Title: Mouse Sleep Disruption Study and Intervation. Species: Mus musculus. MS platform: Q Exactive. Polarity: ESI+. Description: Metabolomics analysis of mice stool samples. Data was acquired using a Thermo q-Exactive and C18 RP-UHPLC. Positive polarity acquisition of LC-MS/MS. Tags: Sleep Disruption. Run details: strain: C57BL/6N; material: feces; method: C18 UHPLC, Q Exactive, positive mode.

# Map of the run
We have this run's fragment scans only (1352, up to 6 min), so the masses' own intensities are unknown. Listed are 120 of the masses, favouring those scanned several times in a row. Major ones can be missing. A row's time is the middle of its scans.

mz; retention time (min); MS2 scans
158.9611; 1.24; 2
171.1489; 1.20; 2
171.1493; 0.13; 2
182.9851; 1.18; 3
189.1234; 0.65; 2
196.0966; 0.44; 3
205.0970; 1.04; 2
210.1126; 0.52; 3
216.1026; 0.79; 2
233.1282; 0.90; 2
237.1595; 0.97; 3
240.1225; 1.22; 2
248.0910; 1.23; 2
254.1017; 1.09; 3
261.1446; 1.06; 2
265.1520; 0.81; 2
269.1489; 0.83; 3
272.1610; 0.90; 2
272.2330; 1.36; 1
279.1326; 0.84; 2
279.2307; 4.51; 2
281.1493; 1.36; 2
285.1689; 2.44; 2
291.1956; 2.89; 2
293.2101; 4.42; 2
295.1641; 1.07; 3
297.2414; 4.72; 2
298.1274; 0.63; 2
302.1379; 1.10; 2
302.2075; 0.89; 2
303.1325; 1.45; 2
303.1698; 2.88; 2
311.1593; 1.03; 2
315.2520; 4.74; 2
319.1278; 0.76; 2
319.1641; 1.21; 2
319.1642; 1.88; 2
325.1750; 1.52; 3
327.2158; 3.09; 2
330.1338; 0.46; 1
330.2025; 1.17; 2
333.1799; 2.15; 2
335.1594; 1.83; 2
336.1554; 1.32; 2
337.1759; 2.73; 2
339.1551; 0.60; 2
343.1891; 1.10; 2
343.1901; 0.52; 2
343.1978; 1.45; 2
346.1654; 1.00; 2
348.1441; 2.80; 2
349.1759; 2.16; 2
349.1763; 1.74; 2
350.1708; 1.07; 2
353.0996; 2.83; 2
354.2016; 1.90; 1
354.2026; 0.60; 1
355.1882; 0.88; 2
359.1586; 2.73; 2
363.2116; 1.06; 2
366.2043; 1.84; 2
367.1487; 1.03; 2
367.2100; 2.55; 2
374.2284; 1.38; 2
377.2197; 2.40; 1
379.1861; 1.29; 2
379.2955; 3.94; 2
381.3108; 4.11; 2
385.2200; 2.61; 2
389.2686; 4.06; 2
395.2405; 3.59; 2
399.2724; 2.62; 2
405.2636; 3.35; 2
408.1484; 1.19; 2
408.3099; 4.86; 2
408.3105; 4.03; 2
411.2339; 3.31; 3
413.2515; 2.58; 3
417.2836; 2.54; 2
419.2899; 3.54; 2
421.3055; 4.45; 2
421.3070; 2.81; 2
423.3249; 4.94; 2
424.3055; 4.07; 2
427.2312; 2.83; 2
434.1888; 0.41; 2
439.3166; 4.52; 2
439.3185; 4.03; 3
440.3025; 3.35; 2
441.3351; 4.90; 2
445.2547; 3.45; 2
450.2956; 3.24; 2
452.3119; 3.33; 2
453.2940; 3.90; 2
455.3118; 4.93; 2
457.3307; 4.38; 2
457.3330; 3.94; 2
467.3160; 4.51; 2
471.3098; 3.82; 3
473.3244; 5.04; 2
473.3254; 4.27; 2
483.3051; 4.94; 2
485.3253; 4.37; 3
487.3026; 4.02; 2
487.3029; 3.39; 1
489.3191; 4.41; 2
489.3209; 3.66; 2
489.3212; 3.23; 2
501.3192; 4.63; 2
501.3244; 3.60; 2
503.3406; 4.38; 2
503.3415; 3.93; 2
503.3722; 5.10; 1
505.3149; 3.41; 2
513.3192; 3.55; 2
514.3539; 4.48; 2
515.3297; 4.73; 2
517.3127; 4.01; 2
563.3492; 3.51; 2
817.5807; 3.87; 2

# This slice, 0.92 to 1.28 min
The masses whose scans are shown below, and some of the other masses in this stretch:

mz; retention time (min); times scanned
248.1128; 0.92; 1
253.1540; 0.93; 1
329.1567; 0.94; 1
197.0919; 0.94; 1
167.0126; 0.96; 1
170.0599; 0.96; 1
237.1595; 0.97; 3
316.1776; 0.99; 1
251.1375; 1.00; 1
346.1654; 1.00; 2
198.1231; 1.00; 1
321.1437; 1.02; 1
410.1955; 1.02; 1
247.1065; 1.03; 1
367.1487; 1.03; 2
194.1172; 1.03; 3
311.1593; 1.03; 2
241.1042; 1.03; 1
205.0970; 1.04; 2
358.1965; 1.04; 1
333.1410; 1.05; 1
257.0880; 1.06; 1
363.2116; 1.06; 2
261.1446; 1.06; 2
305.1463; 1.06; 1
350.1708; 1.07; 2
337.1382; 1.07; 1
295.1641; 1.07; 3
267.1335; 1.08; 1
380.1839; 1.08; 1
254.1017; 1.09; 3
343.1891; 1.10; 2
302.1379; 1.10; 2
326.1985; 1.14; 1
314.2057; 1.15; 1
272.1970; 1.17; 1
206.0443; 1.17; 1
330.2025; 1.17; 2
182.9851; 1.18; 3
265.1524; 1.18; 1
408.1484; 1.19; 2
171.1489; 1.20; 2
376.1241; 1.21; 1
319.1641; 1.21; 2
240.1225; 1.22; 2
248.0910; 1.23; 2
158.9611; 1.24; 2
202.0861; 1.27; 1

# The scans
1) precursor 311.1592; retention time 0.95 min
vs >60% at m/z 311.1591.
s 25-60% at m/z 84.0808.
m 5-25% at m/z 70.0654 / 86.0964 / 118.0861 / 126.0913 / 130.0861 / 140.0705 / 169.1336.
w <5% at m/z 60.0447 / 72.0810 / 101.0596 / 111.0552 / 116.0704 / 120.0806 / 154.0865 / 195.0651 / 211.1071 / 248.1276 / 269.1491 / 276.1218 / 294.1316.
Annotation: Tentative composition C15H23N2O5+. (p = 0.72).
Annotated peaks:
60.0447 C2H6NO+
70.0654 C4H8N+
72.0810 C4H10N+
84.0808 C5H10N+
86.0964 C5H12N+
101.0596 C5H9O2+
111.0552 C5H7N2O+
116.0704 C5H10NO2+
118.0861 C5H12NO2+
126.0913 C7H12NO+
140.0705 C7H10NO2+
154.0865 C8H12NO2+
169.1336 C9H17N2O+
195.0651 C10H11O4+
211.1071 C10H15N2O3+
248.1276 C14H18NO3+ loss of CH5NO2
269.1491 C13H21N2O4+ loss of C2H2O
276.1218 C15H18NO4+ loss of H2O + NH3
294.1316 C15H20NO5+ loss of NH3
311.1591 C15H23N2O5+ precursor

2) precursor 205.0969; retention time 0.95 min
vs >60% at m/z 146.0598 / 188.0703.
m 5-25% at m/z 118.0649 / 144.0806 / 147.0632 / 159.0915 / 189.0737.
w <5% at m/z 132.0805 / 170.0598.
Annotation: Tryptophan, C11H12N2O2, [M+H]+, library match (level 2). SMILES NC(Cc1c[nH]c2ccccc12)C(=O)O Could also be O=C(O)CNCc1c[nH]c2ccccc12.
Annotated peaks:
118.0649 C8H8N+ loss of C3H5NO2
132.0805 C9H10N+ loss of C2H3NO2
144.0806 C10H10N+ loss of CH3NO2
146.0598 C9H8NO+ loss of C2H5NO
159.0915 C10H11N2+ loss of CH2O2
170.0598 C11H8NO+ loss of H2O + NH3
188.0703 C11H10NO2+ loss of NH3

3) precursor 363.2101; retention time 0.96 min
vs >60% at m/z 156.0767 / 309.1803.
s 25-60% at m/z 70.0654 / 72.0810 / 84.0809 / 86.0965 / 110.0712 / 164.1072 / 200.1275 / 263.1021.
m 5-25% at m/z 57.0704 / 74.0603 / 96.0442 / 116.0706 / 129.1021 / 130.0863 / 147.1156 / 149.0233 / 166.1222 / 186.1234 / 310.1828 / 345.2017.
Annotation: Tentative composition C16H31N2O7+. A better scan would help confirm this. (p = 0.65).
Annotated peaks:
57.0704 C4H9+
70.0654 C4H8N+
72.0810 C4H10N+
74.0603 C3H8NO+
84.0809 C5H10N+
86.0965 C5H12N+
96.0442 C5H6NO+
116.0706 C5H10NO2+
129.1021 C6H13N2O+
147.1156 C11H15+
149.0233 C8H5O3+
164.1072 C10H14NO+
166.1222 C10H16NO+
200.1275 C10H18NO3+
309.1803 C16H25N2O4+ loss of 3 H2O
345.2017 C16H29N2O6+ loss of H2O

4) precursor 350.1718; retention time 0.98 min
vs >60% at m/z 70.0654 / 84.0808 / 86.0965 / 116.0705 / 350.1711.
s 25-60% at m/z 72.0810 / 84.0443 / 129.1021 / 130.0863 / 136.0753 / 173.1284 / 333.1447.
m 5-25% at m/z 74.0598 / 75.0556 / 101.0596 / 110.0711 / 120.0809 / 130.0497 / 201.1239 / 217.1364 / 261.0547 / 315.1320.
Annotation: Tentative composition C17H24N3O5+. (p = 0.54).
Annotated peaks:
70.0654 C4H8N+
72.0810 C4H10N+
74.0598 C3H8NO+
75.0556 C2H7N2O+
84.0443 C4H6NO+
84.0808 C5H10N+
86.0965 C5H12N+
101.0596 C5H9O2+
110.0711 C5H8N3+
116.0705 C5H10NO2+
129.1021 C6H13N2O+
130.0497 C5H8NO3+
136.0753 C8H10NO+
173.1284 C8H17N2O2+
201.1239 C9H17N2O3+
315.1320 C17H19N2O4+ loss of H2O + NH3
333.1447 C17H21N2O5+ loss of NH3
350.1711 C17H24N3O5+ precursor

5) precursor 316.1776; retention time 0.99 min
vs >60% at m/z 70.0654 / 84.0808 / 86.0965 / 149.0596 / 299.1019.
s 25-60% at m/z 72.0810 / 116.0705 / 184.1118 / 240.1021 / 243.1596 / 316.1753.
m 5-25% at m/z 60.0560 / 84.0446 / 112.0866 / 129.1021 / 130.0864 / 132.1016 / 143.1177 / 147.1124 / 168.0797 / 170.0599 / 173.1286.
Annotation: By mass alone: 147.1124 C6H15N2O2+, 116.0705 C5H10NO2+, 86.0965 C5H12N+, 84.0808 C5H10N+, 84.0446 C4H6NO+, 72.0810 C4H10N+, 70.0654 C4H8N+.

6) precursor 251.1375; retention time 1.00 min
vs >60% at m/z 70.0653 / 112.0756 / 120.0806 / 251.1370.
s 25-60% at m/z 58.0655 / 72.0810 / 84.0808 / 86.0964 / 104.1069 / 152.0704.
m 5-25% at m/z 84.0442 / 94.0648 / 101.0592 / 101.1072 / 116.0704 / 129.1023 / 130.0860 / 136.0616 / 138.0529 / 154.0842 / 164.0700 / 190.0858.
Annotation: Ion C11H20N2NaO3+, likely [M+Na]+ of C11H20N2O3; structure open. A better scan would help confirm this. (p = 0.82).
Annotated peaks:
58.0655 C3H8N+
70.0653 C4H8N+
72.0810 C4H10N+
84.0442 C4H6NO+
84.0808 C5H10N+
86.0964 C5H12N+
94.0648 C6H8N+
101.0592 C5H9O2+
101.1072 C5H13N2+
104.1069 C5H14NO+
112.0756 C6H10NO+
116.0704 C5H10NO2+
129.1023 C6H13N2O+
138.0529 C5H9NNaO2+
152.0704 C8H10NO2+
154.0842 C6H13NNaO2+ loss of C5H7NO
164.0700 C9H10NO2+
251.1370 C11H20N2NaO3+ precursor

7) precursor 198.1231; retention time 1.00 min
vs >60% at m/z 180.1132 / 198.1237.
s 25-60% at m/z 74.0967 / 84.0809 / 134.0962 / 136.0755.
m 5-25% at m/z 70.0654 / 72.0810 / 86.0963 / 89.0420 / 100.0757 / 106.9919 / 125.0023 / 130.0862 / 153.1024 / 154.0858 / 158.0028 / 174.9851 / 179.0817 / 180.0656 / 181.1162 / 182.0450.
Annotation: Ion C9H16N3O2+, likely [M+H]+ of C9H15N3O2; structure open. (p = 0.83).
Ranked candidates for C9H15N3O2 [M+H]+:
2-amino-6-imidazol-1-ylhexanoic acid, NC(CCCCn1ccnc1)C(=O)O: 11%
something else: 89%
Annotated peaks:
70.0654 C4H8N+
72.0810 C4H10N+
74.0967 C4H12N+
84.0809 C5H10N+
86.0963 C5H12N+
100.0757 C5H10NO+ loss of C4H6N2O
136.0755 C8H10NO+ loss of CH6N2O
153.1024 C8H13N2O+ loss of CH3NO
154.0858 C8H12NO2+ loss of CH4N2
180.1132 C9H14N3O+ loss of H2O
198.1237 C9H16N3O2+ precursor

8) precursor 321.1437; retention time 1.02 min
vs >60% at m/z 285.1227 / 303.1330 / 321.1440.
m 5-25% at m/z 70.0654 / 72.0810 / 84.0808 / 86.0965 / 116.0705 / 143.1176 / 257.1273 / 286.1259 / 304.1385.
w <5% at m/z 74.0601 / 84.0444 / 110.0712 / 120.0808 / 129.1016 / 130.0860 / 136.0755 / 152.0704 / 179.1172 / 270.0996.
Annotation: Tentatively Cc1ncc(CO)c(Cc2nc(C)c(O)c(CO)c2CO)c1O or a related isomer (C16H20N2O5, [M+H]+). (p = 0.51).
Ranked candidates for C16H20N2O5 [M+H]+:
Cc1ncc(CO)c(Cc2nc(C)c(O)c(CO)c2CO)c1O: 33%
CC1=C(O)C(=CO)C(CO)=CN1Cc1cnc(C)c(O)c1CO: 13%
Cc1ncc(CO)c(CO)c1Oc1c(C)ncc(CO)c1CO: 8%
Cc1ncc(Cc2nc(C)c(O)c(CO)c2CO)c(CO)c1O: 4%
Cc1ncc(COCc2c(CO)cnc(C)c2O)c(CO)c1O: 3%
something else: 39%
Annotated peaks:
70.0654 C4H8N+
72.0810 C4H10N+
74.0601 C3H8NO+
84.0444 C4H6NO+
84.0808 C5H10N+
86.0965 C5H12N+
116.0705 C5H10NO2+
129.1016 C6H13N2O+
143.1176 C7H15N2O+
152.0704 C8H10NO2+
257.1273 C15H17N2O2+ loss of CH2O2 + H2O
285.1227 C16H17N2O3+ loss of 2 H2O
303.1330 C16H19N2O4+ loss of H2O
321.1440 C16H21N2O5+ precursor

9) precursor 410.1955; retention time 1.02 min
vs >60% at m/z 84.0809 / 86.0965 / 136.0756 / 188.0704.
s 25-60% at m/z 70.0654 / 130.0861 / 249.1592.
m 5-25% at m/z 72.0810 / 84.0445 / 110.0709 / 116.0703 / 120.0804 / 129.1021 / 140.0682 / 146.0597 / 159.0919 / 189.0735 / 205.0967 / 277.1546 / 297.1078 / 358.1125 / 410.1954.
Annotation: By mass alone: 116.0703 C5H10NO2+, 86.0965 C5H12N+, 84.0809 C5H10N+, 84.0445 C4H6NO+, 72.0810 C4H10N+, 70.0654 C4H8N+.

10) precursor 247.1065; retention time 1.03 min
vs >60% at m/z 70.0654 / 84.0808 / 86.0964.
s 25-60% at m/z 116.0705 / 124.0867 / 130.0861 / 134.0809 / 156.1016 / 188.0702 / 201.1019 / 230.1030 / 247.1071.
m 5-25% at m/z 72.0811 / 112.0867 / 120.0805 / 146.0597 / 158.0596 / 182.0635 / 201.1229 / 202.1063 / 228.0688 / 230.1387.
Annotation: Ion C13H15N2O3+, likely [M+H]+ of C13H14N2O3; structure open.

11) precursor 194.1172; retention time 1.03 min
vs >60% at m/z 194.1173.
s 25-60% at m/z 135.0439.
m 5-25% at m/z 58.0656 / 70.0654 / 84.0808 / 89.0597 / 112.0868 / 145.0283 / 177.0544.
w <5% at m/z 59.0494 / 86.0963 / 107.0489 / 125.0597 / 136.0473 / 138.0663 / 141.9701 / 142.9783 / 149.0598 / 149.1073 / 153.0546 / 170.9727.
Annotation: Ion C11H16NO2+, likely [M+H]+ of C11H15NO2; structure open. (p = 0.82).
Annotated peaks:
58.0656 C3H8N+
70.0654 C4H8N+
84.0808 C5H10N+
107.0489 C7H7O+ loss of C4H9NO
135.0439 C8H7O2+ loss of C3H9N
149.0598 C9H9O2+ loss of C2H7N
194.1173 C11H16NO2+ precursor

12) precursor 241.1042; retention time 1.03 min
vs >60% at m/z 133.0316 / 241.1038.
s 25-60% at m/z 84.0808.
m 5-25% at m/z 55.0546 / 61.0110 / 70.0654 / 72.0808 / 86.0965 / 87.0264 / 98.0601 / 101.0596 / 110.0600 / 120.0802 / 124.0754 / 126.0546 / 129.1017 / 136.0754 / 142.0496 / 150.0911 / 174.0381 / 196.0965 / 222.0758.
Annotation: By mass alone: 86.0965 C5H12N+, 84.0808 C5H10N+, 72.0808 C4H10N+, 55.0546 C4H7+.

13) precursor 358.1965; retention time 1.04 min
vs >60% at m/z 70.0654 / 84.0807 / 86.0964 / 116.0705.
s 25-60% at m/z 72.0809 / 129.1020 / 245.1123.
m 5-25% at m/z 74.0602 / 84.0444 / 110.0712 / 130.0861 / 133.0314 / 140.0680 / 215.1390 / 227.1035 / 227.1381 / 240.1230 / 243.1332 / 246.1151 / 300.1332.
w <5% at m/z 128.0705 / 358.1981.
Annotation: Ion C16H28N3O6+, likely [M+H]+ of C16H27N3O6; structure open. (p = 0.92).
Annotated peaks:
70.0654 C4H8N+
72.0809 C4H10N+
74.0602 C3H8NO+
84.0444 C4H6NO+
84.0807 C5H10N+
86.0964 C5H12N+
110.0712 C5H8N3+
116.0705 C5H10NO2+
128.0705 C6H10NO2+
129.1020 C6H13N2O+
215.1390 C10H19N2O3+
227.1035 C10H15N2O4+
227.1381 C11H19N2O3+
240.1230 C12H18NO4+
243.1332 C11H19N2O4+
245.1123 C10H17N2O5+
300.1332 C13H20N2O6+•
358.1981 C16H28N3O6+ precursor

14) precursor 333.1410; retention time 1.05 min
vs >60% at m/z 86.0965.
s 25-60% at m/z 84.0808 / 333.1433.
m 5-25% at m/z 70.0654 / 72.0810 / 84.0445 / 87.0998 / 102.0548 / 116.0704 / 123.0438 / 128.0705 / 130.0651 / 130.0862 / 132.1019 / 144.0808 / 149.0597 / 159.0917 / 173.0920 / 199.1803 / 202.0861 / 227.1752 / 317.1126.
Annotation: Ion C15H22N2NaO5+, likely [M+Na]+ of C15H22N2O5; structure open. This ion alone may not settle the call. (p = 0.70).
Annotated peaks:
70.0654 C4H8N+
72.0810 C4H10N+
84.0445 C4H6NO+
84.0808 C5H10N+
86.0965 C5H12N+
102.0548 C4H8NO2+
116.0704 C5H10NO2+
123.0438 C7H7O2+
128.0705 C6H10NO2+
130.0651 C9H8N+
132.1019 C6H14NO2+
144.0808 C10H10N+
149.0597 C9H9O2+
159.0917 C10H11N2+
173.0920 C7H13N2O3+
202.0861 C12H12NO2+
317.1126 C14H18N2NaO5+ loss of CH4
333.1433 C15H22N2NaO5+ precursor

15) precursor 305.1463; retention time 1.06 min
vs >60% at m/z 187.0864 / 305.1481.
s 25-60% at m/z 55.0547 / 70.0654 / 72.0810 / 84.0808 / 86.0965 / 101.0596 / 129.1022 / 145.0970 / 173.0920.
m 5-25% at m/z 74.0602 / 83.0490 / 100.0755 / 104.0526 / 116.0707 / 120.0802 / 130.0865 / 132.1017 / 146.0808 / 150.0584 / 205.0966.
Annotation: Tentative composition C14H22N2NaO4+. This ion alone may not settle the call. (p = 0.66).
Annotated peaks:
55.0547 C4H7+
70.0654 C4H8N+
72.0810 C4H10N+
74.0602 C3H8NO+
83.0490 C5H7O+
84.0808 C5H10N+
86.0965 C5H12N+
100.0755 C5H10NO+
101.0596 C5H9O2+
116.0707 C5H10NO2+
129.1022 C6H13N2O+
132.1017 C6H14NO2+
145.0970 C6H13N2O2+
146.0808 C6H12NO3+
173.0920 C7H13N2O3+
187.0864 C11H11N2O+
205.0966 C11H13N2O2+
305.1481 C14H22N2NaO4+ precursor

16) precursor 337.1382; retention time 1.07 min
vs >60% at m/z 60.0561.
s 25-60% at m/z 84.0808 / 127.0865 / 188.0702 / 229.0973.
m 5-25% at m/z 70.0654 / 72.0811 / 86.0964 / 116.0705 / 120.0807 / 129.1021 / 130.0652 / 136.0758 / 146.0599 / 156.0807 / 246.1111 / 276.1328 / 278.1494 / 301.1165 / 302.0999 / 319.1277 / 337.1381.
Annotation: Ion C16H21N2O6+, likely [M+H]+ of C16H20N2O6; structure open. A better scan would help confirm this. (p = 0.85).
Annotated peaks:
70.0654 C4H8N+
72.0811 C4H10N+
84.0808 C5H10N+
86.0964 C5H12N+
116.0705 C5H10NO2+
127.0865 C6H11N2O+
129.1021 C6H13N2O+
130.0652 C9H8N+
136.0758 C8H10NO+
146.0599 C9H8NO+
156.0807 C11H10N+
188.0702 C11H10NO2+
229.0973 C13H13N2O2+
246.1111 C14H16NO3+ loss of C2H5NO3
301.1165 C16H17N2O4+ loss of 2 H2O
302.0999 C16H16NO5+ loss of H2O + NH3
319.1277 C16H19N2O5+ loss of H2O
337.1381 C16H21N2O6+ precursor

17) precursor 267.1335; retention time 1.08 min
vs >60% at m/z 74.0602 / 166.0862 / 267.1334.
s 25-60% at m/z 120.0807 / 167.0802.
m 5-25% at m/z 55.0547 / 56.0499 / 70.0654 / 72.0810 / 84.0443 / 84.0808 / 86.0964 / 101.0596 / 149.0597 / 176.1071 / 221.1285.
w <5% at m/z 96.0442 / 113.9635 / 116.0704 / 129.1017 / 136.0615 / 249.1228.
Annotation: Formula C13H18N2O4, ion [M+H]+. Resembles H-Thr-Phe-OH (c1(CC(NC(=O)C(N)C(C)O)C(=O)O)ccccc1) but not peak for peak; possibly an isomer.
Annotated peaks:
56.0499 C3H6N+
70.0654 C4H8N+
72.0810 C4H10N+
74.0602 C3H8NO+
84.0443 C4H6NO+
84.0808 C5H10N+
86.0964 C5H12N+
96.0442 C5H6NO+
116.0704 C5H10NO2+
129.1017 C6H13N2O+
149.0597 C9H9O2+
166.0862 C9H12NO2+
221.1285 C12H17N2O2+ loss of CH2O2
249.1228 C13H17N2O3+ loss of H2O
267.1334 C13H19N2O4+ precursor

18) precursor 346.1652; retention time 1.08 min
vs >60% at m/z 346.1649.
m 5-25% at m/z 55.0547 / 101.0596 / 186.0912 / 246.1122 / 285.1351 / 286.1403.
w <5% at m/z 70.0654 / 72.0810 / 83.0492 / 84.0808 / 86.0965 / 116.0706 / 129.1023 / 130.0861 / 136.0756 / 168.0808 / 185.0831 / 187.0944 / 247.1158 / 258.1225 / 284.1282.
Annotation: By mass alone: 116.0706 C5H10NO2+, 86.0965 C5H12N+, 84.0808 C5H10N+, 72.0810 C4H10N+, 70.0654 C4H8N+, 55.0547 C4H7+.

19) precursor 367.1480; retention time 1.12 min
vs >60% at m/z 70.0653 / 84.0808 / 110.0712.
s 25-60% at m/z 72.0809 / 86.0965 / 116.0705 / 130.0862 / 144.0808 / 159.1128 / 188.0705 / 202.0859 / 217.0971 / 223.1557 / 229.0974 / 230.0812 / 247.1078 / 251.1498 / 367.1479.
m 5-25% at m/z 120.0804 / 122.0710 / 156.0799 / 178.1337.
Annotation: Ion C17H23N2O7+, likely [M+H]+ of C17H22N2O7; structure open. (p = 0.91).
Ranked candidates for C17H22N2O7 [M+H]+:
Tryptophan 2-C-mannoside, NC(Cc1c(C2OC(CO)C(O)C(O)C2O)[nH]c2ccccc12)C(=O)O: 10%
something else: 90%
Annotated peaks:
70.0653 C4H8N+
72.0809 C4H10N+
84.0808 C5H10N+
86.0965 C5H12N+
116.0705 C5H10NO2+
144.0808 C10H10N+
156.0799 C11H10N+
159.1128 C7H15N2O2+
178.1337 C12H18O+•
188.0705 C11H10NO2+
202.0859 C12H12NO2+
217.0971 C12H13N2O2+
223.1557 C13H21NO2+•
229.0974 C13H13N2O2+
230.0812 C13H12NO3+
247.1078 C13H15N2O3+
367.1479 C17H23N2O7+ precursor

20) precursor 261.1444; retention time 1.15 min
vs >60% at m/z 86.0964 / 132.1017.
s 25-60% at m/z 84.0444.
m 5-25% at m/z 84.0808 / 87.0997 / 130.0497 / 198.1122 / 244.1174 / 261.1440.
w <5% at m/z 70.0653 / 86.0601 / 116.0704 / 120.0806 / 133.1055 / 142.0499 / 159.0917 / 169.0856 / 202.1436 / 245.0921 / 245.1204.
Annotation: [M+H]+, C11H20N2O5, CC(C)CC(NC(=O)CCC(N)C(=O)O)C(=O)O, gamma-Glutamylleucine [level 2] Isomers are not excluded.
Annotated peaks:
84.0444 C4H6NO+
86.0601 C4H8NO+
86.0964 C5H12N+
130.0497 C5H8NO3+
132.1017 C6H14NO2+
142.0499 C6H8NO3+
169.0856 C9H13O3+ loss of C2H8N2O2
198.1122 C10H16NO3+ loss of CH5NO2
244.1174 C11H18NO5+ loss of NH3
261.1440 C11H21N2O5+ precursor

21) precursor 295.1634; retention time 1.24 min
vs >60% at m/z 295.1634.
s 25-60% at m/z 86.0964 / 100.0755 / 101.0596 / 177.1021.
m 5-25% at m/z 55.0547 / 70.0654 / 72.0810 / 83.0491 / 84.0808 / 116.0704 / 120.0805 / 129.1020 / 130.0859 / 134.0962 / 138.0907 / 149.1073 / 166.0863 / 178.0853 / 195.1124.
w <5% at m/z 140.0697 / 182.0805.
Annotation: Ion C15H23N2O4+, likely [M+H]+ of C15H22N2O4; structure open. (p = 0.70).
Annotated peaks:
55.0547 C4H7+
70.0654 C4H8N+
72.0810 C4H10N+
83.0491 C5H7O+
84.0808 C5H10N+
86.0964 C5H12N+
100.0755 C5H10NO+
101.0596 C5H9O2+
116.0704 C5H10NO2+
129.1020 C6H13N2O+
134.0962 C9H12N+
138.0907 C8H12NO+
140.0697 C7H10NO2+
149.1073 C9H13N2+
166.0863 C9H12NO2+
177.1021 C10H13N2O+
178.0853 C10H12NO2+
182.0805 C9H12NO3+
195.1124 C10H15N2O2+
295.1634 C15H23N2O4+ precursor

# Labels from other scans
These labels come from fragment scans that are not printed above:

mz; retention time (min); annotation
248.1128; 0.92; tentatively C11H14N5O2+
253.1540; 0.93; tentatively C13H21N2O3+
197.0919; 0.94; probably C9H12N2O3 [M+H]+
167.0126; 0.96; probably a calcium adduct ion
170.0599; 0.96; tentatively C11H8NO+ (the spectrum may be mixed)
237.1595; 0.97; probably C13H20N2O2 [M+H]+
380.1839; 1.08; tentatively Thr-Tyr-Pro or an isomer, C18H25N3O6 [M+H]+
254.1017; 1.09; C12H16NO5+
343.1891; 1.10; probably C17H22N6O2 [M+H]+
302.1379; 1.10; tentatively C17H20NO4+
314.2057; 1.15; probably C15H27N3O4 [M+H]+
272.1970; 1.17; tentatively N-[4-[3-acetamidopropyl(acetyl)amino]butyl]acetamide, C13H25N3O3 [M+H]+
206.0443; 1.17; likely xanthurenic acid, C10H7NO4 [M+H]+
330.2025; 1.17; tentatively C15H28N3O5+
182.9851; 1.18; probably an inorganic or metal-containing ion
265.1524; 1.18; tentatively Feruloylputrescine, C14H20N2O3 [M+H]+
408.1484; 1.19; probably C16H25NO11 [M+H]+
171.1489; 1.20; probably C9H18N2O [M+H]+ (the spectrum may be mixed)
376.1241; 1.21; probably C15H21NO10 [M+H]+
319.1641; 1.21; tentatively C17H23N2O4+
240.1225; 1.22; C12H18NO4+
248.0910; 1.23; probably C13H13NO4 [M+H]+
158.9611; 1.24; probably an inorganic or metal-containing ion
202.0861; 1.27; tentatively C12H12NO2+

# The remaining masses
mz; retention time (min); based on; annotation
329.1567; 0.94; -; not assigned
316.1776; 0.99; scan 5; not assigned
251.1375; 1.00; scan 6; probably C11H20N2O3 [M+Na]+
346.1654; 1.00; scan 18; not assigned
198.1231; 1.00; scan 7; probably C9H15N3O2 [M+H]+
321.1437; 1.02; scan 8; tentatively Cc1ncc(CO)c(Cc2nc(C)c(O)c(CO)c2CO)c1O or an isomer, C16H20N2O5 [M+H]+
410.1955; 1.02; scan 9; not assigned
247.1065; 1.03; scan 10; probably C13H14N2O3 [M+H]+
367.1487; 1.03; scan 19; probably C17H22N2O7 [M+H]+
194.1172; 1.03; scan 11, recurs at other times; probably C11H15NO2 [M+H]+ (perhaps background, or a peak's tail)
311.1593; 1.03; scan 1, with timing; probably [M+H]+ of the molecule that gives 333.1410 (C15H22N2O5)
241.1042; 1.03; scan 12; not assigned
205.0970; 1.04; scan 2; putatively Tryptophan or an isomer, C11H12N2O2 [M+H]+
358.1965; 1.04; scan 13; probably C16H27N3O6 [M+H]+
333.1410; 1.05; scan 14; probably C15H22N2O5 [M+Na]+
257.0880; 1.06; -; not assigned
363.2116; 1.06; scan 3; tentatively C16H31N2O7+
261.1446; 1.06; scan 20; putatively gamma-Glutamylleucine or an isomer, C11H20N2O5 [M+H]+
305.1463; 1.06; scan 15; tentatively C14H22N2NaO4+
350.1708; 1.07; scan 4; tentatively C17H24N3O5+
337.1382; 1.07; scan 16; probably C16H20N2O6 [M+H]+
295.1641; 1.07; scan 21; probably C15H22N2O4 [M+H]+
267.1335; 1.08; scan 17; tentatively H-Thr-Phe-OH or an isomer, C13H18N2O4 [M+H]+
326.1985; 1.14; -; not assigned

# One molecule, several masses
- At 1.05 min, 2 masses probably come from one molecule, C15H22N2O5: 333.1410 [M+Na]+ and 311.1593 [M+H]+.